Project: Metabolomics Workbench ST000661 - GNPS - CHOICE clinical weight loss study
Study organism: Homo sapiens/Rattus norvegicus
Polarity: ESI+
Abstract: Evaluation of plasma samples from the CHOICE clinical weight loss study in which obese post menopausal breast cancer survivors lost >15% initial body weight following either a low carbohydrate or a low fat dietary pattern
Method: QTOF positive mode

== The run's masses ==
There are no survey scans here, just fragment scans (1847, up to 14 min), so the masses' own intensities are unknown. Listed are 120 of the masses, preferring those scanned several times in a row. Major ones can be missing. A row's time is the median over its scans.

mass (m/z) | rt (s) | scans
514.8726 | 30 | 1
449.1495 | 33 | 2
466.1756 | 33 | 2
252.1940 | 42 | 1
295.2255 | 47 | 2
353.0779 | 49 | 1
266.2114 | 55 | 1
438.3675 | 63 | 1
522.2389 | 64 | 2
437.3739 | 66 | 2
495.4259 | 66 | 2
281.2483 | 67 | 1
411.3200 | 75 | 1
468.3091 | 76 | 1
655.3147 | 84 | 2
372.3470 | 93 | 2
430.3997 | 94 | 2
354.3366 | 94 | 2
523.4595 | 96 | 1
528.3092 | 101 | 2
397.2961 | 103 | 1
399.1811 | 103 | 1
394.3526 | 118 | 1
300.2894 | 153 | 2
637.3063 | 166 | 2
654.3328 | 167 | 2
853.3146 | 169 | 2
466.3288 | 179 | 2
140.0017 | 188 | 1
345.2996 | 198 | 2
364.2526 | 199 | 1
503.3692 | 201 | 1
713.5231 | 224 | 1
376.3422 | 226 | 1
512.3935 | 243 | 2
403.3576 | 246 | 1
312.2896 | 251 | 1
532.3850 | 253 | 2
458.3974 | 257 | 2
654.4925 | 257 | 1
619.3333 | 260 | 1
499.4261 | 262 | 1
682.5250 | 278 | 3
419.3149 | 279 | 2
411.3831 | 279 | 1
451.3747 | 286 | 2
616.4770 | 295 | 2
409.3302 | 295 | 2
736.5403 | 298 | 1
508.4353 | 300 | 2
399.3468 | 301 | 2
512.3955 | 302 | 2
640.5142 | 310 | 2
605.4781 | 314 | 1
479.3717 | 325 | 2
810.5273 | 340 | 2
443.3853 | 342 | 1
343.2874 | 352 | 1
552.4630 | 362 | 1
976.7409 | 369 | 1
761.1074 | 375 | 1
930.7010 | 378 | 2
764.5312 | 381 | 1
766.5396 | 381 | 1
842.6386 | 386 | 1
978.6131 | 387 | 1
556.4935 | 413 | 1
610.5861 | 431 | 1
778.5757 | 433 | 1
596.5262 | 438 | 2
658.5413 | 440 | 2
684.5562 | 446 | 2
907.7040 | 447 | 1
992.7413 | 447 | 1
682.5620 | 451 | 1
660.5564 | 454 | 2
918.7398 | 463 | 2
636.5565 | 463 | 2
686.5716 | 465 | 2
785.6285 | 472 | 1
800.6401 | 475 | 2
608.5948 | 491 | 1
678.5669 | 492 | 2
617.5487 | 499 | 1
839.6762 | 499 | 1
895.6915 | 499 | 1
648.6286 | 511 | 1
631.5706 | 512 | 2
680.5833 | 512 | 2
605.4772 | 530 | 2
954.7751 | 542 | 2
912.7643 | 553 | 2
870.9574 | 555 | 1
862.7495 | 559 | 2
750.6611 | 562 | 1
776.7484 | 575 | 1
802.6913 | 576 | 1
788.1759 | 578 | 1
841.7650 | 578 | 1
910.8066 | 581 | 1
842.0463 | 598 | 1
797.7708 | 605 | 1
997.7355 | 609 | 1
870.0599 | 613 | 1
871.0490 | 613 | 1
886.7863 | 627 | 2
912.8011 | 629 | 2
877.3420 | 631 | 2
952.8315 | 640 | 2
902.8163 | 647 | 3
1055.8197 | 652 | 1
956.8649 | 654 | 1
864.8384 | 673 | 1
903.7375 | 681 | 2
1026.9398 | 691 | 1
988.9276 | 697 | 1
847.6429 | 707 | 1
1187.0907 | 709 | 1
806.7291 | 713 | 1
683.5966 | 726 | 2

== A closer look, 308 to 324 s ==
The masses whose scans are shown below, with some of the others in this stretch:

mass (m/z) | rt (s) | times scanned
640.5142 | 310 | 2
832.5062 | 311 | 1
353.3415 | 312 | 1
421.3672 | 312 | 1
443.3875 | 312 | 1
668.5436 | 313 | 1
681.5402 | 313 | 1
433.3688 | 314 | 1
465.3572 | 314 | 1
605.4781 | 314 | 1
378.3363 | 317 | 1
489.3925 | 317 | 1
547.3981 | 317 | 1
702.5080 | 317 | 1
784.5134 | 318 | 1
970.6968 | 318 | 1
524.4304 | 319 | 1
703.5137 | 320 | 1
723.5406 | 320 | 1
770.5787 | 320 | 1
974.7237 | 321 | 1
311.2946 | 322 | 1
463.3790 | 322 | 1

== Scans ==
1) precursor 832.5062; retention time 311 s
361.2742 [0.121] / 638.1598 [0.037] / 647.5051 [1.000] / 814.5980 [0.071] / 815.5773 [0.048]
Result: The ion is C46H75NO10P+.
Peak formulas, by exact mass: 361.2742: C23H37O3+

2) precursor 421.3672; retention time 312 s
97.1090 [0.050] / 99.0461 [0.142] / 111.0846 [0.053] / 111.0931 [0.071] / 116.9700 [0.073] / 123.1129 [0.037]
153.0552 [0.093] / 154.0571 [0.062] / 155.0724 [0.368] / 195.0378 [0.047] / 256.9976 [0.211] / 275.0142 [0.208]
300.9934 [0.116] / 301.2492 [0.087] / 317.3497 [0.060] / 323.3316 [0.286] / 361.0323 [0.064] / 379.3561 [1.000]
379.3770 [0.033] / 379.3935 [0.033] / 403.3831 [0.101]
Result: The ion is C27H49O3+. This scan alone may not settle the call.
Peak formulas, by exact mass: 153.0552: C8H9O3+ | 323.3316: C22H43O+ | 379.3561: C25H47O2+

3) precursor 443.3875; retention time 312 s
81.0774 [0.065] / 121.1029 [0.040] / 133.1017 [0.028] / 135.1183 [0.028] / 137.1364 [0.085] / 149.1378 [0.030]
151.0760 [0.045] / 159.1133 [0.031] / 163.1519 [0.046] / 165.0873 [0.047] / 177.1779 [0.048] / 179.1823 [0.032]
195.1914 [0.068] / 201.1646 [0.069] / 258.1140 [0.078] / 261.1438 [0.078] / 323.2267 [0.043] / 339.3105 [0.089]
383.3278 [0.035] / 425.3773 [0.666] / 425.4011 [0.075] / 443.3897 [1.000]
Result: The ion is C30H51O2+.
Peak formulas, by exact mass: 133.1017: C10H13+ | 151.0760: C9H11O2+ | 201.1646: C15H21+ | 425.3773: C30H49O+ | 443.3897: precursor

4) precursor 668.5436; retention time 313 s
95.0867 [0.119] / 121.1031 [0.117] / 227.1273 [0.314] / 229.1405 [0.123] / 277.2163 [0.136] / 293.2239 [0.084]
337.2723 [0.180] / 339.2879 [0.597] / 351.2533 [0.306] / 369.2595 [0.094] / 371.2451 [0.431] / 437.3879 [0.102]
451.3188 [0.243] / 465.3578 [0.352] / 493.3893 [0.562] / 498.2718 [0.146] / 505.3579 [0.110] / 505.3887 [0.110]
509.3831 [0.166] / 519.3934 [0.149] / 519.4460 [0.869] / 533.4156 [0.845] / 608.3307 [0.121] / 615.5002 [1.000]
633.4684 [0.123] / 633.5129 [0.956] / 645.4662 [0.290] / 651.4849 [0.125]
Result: Best ion formula, uncertain: C39H74NO7+. This scan alone may not settle the call.
Peak formulas, by exact mass: 95.0867: C7H11+ | 227.1273: C12H19O4+ | 277.2163: C18H29O2+ | 351.2533: C21H35O4+ | 371.2451: C20H35O6+ | 465.3578: C28H49O5+ | 493.3893: C30H53O5+ | 509.3831: C30H53O6+ | 519.4460: C36H57NO+• | 615.5002: C39H67O5+ | 633.5129: C39H69O6+

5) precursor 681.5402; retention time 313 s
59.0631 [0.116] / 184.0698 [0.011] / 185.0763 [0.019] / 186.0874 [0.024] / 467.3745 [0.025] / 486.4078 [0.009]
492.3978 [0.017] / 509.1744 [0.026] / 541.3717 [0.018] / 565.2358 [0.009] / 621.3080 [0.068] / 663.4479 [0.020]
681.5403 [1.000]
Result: Best ion formula, uncertain: C39H73N2O7+. This ion alone may not settle the call.

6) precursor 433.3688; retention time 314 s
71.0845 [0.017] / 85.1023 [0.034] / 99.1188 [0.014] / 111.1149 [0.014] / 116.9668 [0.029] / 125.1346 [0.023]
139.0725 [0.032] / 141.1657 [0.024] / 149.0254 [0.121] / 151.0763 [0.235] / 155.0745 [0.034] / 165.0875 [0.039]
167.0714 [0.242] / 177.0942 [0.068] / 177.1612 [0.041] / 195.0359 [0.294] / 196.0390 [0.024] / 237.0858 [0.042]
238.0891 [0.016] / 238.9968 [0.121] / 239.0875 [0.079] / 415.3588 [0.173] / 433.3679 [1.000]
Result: Best ion formula, uncertain: C28H49O3+.

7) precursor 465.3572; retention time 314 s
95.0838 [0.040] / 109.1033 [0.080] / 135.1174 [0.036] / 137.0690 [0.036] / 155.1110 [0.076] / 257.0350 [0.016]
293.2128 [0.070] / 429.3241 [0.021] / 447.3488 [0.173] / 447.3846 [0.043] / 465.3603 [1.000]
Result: Best ion formula, uncertain: C28H49O5+.

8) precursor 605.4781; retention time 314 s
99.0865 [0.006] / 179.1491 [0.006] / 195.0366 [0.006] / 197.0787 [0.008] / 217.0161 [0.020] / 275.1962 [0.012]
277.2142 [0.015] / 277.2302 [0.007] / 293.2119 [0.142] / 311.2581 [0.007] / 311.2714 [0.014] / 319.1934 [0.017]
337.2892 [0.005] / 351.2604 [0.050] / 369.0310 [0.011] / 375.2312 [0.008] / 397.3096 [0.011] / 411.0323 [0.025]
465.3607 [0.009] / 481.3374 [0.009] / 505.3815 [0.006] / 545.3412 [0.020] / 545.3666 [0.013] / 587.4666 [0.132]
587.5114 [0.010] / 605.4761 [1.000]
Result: Best ion formula, uncertain: C37H65O6+.
Peak formulas, by exact mass: 293.2119: C18H29O3+ | 311.2581: C19H35O3+ | 319.1934: C19H27O4+ | 465.3607: C28H49O5+ | 587.4666: C37H63O5+ | 605.4761: precursor

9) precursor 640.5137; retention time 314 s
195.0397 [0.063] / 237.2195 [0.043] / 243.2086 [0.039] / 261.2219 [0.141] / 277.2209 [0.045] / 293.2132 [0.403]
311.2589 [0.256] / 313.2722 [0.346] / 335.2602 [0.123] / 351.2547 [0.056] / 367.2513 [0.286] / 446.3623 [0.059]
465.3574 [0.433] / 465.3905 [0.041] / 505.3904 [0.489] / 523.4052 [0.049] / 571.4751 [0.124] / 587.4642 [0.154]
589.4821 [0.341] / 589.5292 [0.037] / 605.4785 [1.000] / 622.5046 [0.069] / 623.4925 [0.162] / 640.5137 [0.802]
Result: Ion C37H70NO7+, likely [M+NH4]+ of C37H66O7; structure open.
Peak formulas, by exact mass: 261.2219: C18H29O+ | 293.2132: C18H29O3+ | 311.2589: C19H35O3+ | 335.2602: C21H35O3+ | 351.2547: C21H35O4+ | 367.2513: C21H35O5+ | 465.3574: C28H49O5+ | 605.4785: C37H65O6+ | 622.5046: C37H68NO6+ | 623.4925: C37H67O7+ | 640.5137: precursor

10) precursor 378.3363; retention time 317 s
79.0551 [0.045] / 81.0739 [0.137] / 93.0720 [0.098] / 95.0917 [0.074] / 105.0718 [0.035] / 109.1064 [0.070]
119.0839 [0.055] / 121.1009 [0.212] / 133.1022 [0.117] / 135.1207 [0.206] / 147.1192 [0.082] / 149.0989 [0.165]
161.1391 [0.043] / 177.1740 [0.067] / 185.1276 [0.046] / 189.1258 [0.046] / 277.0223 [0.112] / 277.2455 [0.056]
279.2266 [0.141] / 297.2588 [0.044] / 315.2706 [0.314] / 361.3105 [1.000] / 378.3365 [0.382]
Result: Best ion formula, uncertain: C24H44NO2+. This scan alone may not settle the call.
Peak formulas, by exact mass: 79.0551: C6H7+ | 121.1009: C9H13+ | 133.1022: C10H13+ | 297.2588: C22H33+ | 315.2706: C22H35O+ | 361.3105: C24H41O2+ | 378.3365: precursor

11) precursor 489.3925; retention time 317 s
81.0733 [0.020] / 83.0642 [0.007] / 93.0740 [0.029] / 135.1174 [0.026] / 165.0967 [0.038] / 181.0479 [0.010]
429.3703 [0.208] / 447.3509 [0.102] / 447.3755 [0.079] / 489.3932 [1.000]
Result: Best ion formula, uncertain: C31H53O4+.

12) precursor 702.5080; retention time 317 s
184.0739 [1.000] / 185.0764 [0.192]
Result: Level 3: PC 30:2 | C38H72NO8P | [M+H]+.
Peak formulas, by exact mass: 184.0739: C5H15NO4P+

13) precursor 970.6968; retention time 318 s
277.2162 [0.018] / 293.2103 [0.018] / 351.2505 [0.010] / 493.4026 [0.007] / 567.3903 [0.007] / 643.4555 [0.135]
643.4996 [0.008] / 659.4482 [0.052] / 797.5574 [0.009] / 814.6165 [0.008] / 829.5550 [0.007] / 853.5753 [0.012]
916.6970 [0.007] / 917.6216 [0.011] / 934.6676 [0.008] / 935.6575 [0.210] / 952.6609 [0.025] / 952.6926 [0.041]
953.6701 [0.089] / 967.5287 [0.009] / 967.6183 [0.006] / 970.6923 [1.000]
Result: Losses from the precursor: NH3 to 953.6701, H2O to 952.6926.

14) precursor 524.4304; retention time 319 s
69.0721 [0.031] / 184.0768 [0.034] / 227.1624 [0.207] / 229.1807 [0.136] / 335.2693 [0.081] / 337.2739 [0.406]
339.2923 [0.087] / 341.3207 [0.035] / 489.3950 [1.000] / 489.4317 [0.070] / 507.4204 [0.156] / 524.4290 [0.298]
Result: Ion C31H58NO5+, likely [M+NH4]+ of C31H54O5; structure open. Likely class: Glycerolipids.
Peak formulas, by exact mass: 229.1807: C13H25O3+ | 337.2739: C21H37O3+ | 339.2923: C21H39O3+ | 489.3950: C31H53O4+ | 524.4290: precursor

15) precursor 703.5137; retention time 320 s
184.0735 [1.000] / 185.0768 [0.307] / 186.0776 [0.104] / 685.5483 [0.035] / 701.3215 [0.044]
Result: Likely the lipid PC 30:2 (C38H72NO8P, [M+H]+). What was isolated is the M+1 isotope of that ion.

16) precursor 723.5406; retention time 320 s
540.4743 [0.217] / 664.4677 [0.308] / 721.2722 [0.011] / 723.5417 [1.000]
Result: A weak lead: SM 34:2;O2, C39H77N2O6P, [M+Na]+.
Peak formulas, by exact mass: 664.4677: C36H68NNaO6P+ | 723.5417: precursor

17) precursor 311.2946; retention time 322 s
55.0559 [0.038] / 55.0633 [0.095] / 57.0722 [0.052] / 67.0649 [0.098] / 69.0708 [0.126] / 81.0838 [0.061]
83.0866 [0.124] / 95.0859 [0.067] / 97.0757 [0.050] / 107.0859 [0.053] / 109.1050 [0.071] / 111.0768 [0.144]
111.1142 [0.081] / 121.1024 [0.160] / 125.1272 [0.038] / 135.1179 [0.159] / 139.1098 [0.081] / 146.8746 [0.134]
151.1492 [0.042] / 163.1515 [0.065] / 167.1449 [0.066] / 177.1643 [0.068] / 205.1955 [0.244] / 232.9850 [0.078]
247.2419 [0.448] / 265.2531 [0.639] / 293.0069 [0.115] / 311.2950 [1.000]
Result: Ion C20H39O2+, likely [M+H]+ of C20H38O2; structure open.
Peak formulas, by exact mass: 69.0708: C5H9+ | 83.0866: C6H11+ | 95.0859: C7H11+ | 107.0859: C8H11+ | 121.1024: C9H13+ | 135.1179: C10H15+ | 151.1492: C11H19+ | 247.2419: C18H31+ | 265.2531: C18H33O+ | 311.2950: precursor

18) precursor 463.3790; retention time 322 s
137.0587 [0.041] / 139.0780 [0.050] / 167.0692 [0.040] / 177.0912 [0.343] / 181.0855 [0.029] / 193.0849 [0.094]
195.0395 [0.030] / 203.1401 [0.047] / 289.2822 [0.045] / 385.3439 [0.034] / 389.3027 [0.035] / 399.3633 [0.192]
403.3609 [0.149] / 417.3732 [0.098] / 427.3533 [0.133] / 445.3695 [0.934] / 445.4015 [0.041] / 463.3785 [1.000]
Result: Ion C29H51O4+, likely [M+H]+ of C29H50O4; structure open.
Peak formulas, by exact mass: 177.0912: C11H13O2+ | 399.3633: C28H47O+ | 403.3609: C27H47O2+ | 417.3732: C28H49O2+ | 445.3695: C29H49O3+ | 463.3785: precursor
Possible structures for C29H50O4 [M+H]+ (probability): CC1=C(C)C(=O)C2(CCC(C)(O)CCCC(C)CCCC(C)CCCC(C)C)OC2(C)C1=O (0.12) | Alpha-Tocospiro A, CC(=O)C1(O)C(C)=C(C)C(=O)C12CCC(C)(CCCC(C)CCCC(C)CCCC(C)C)O2 (0.11) | CC1=C(CCC(C)(O)CCCC(C)CCCC(C)CCCC(C)C)C(=O)C2(C)OC2(C)C1=O (0.11) | CC(=O)C12OC(C)(CCCC(C)CCCC(C)CCCC(C)C)CCC1(O)C(=O)C(C)=C2C (0.05) | CC1=C2CCC(C)(CCCC(C)CCCC(C)CCCC(C)C)OC23OC3(C)C(C)(O)C1=O (0.03) | not listed (0.58)

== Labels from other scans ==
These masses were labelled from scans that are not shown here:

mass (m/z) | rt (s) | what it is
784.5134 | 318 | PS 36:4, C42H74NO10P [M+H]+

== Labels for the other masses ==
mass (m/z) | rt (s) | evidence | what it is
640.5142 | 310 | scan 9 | probably C37H66O7 [M+NH4]+
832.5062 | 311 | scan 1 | C46H75NO10P+
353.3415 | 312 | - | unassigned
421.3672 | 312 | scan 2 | probably C27H49O3+
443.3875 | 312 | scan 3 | C30H51O2+
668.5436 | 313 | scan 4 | tentatively C39H74NO7+
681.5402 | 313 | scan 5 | tentatively C39H73N2O7+
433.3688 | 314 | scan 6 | tentatively C28H49O3+
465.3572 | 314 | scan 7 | tentatively C28H49O5+
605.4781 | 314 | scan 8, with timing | probably [M+H-H2O]+ of the molecule that gives 640.5142 (C37H66O7)
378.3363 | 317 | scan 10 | tentatively C24H44NO2+
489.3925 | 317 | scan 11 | tentatively C31H53O4+
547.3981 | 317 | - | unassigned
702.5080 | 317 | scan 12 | PC 30:2, C38H72NO8P [M+H]+
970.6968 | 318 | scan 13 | unassigned
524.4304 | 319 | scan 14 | probably C31H54O5 [M+NH4]+
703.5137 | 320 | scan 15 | perhaps an isotope peak of C38H73NO8P+
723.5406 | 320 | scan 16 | tentatively SM 34:2;O2, C39H77N2O6P [M+Na]+
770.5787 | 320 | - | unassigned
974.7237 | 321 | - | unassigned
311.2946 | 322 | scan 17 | probably C20H38O2 [M+H]+
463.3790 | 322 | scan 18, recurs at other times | probably C29H50O4 [M+H]+ (perhaps background, or a peak's tail)

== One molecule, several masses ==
- At 310 s, 2 masses probably come from one molecule, C37H66O7: 640.5142 [M+NH4]+ and 605.4781 [M+H-H2O]+.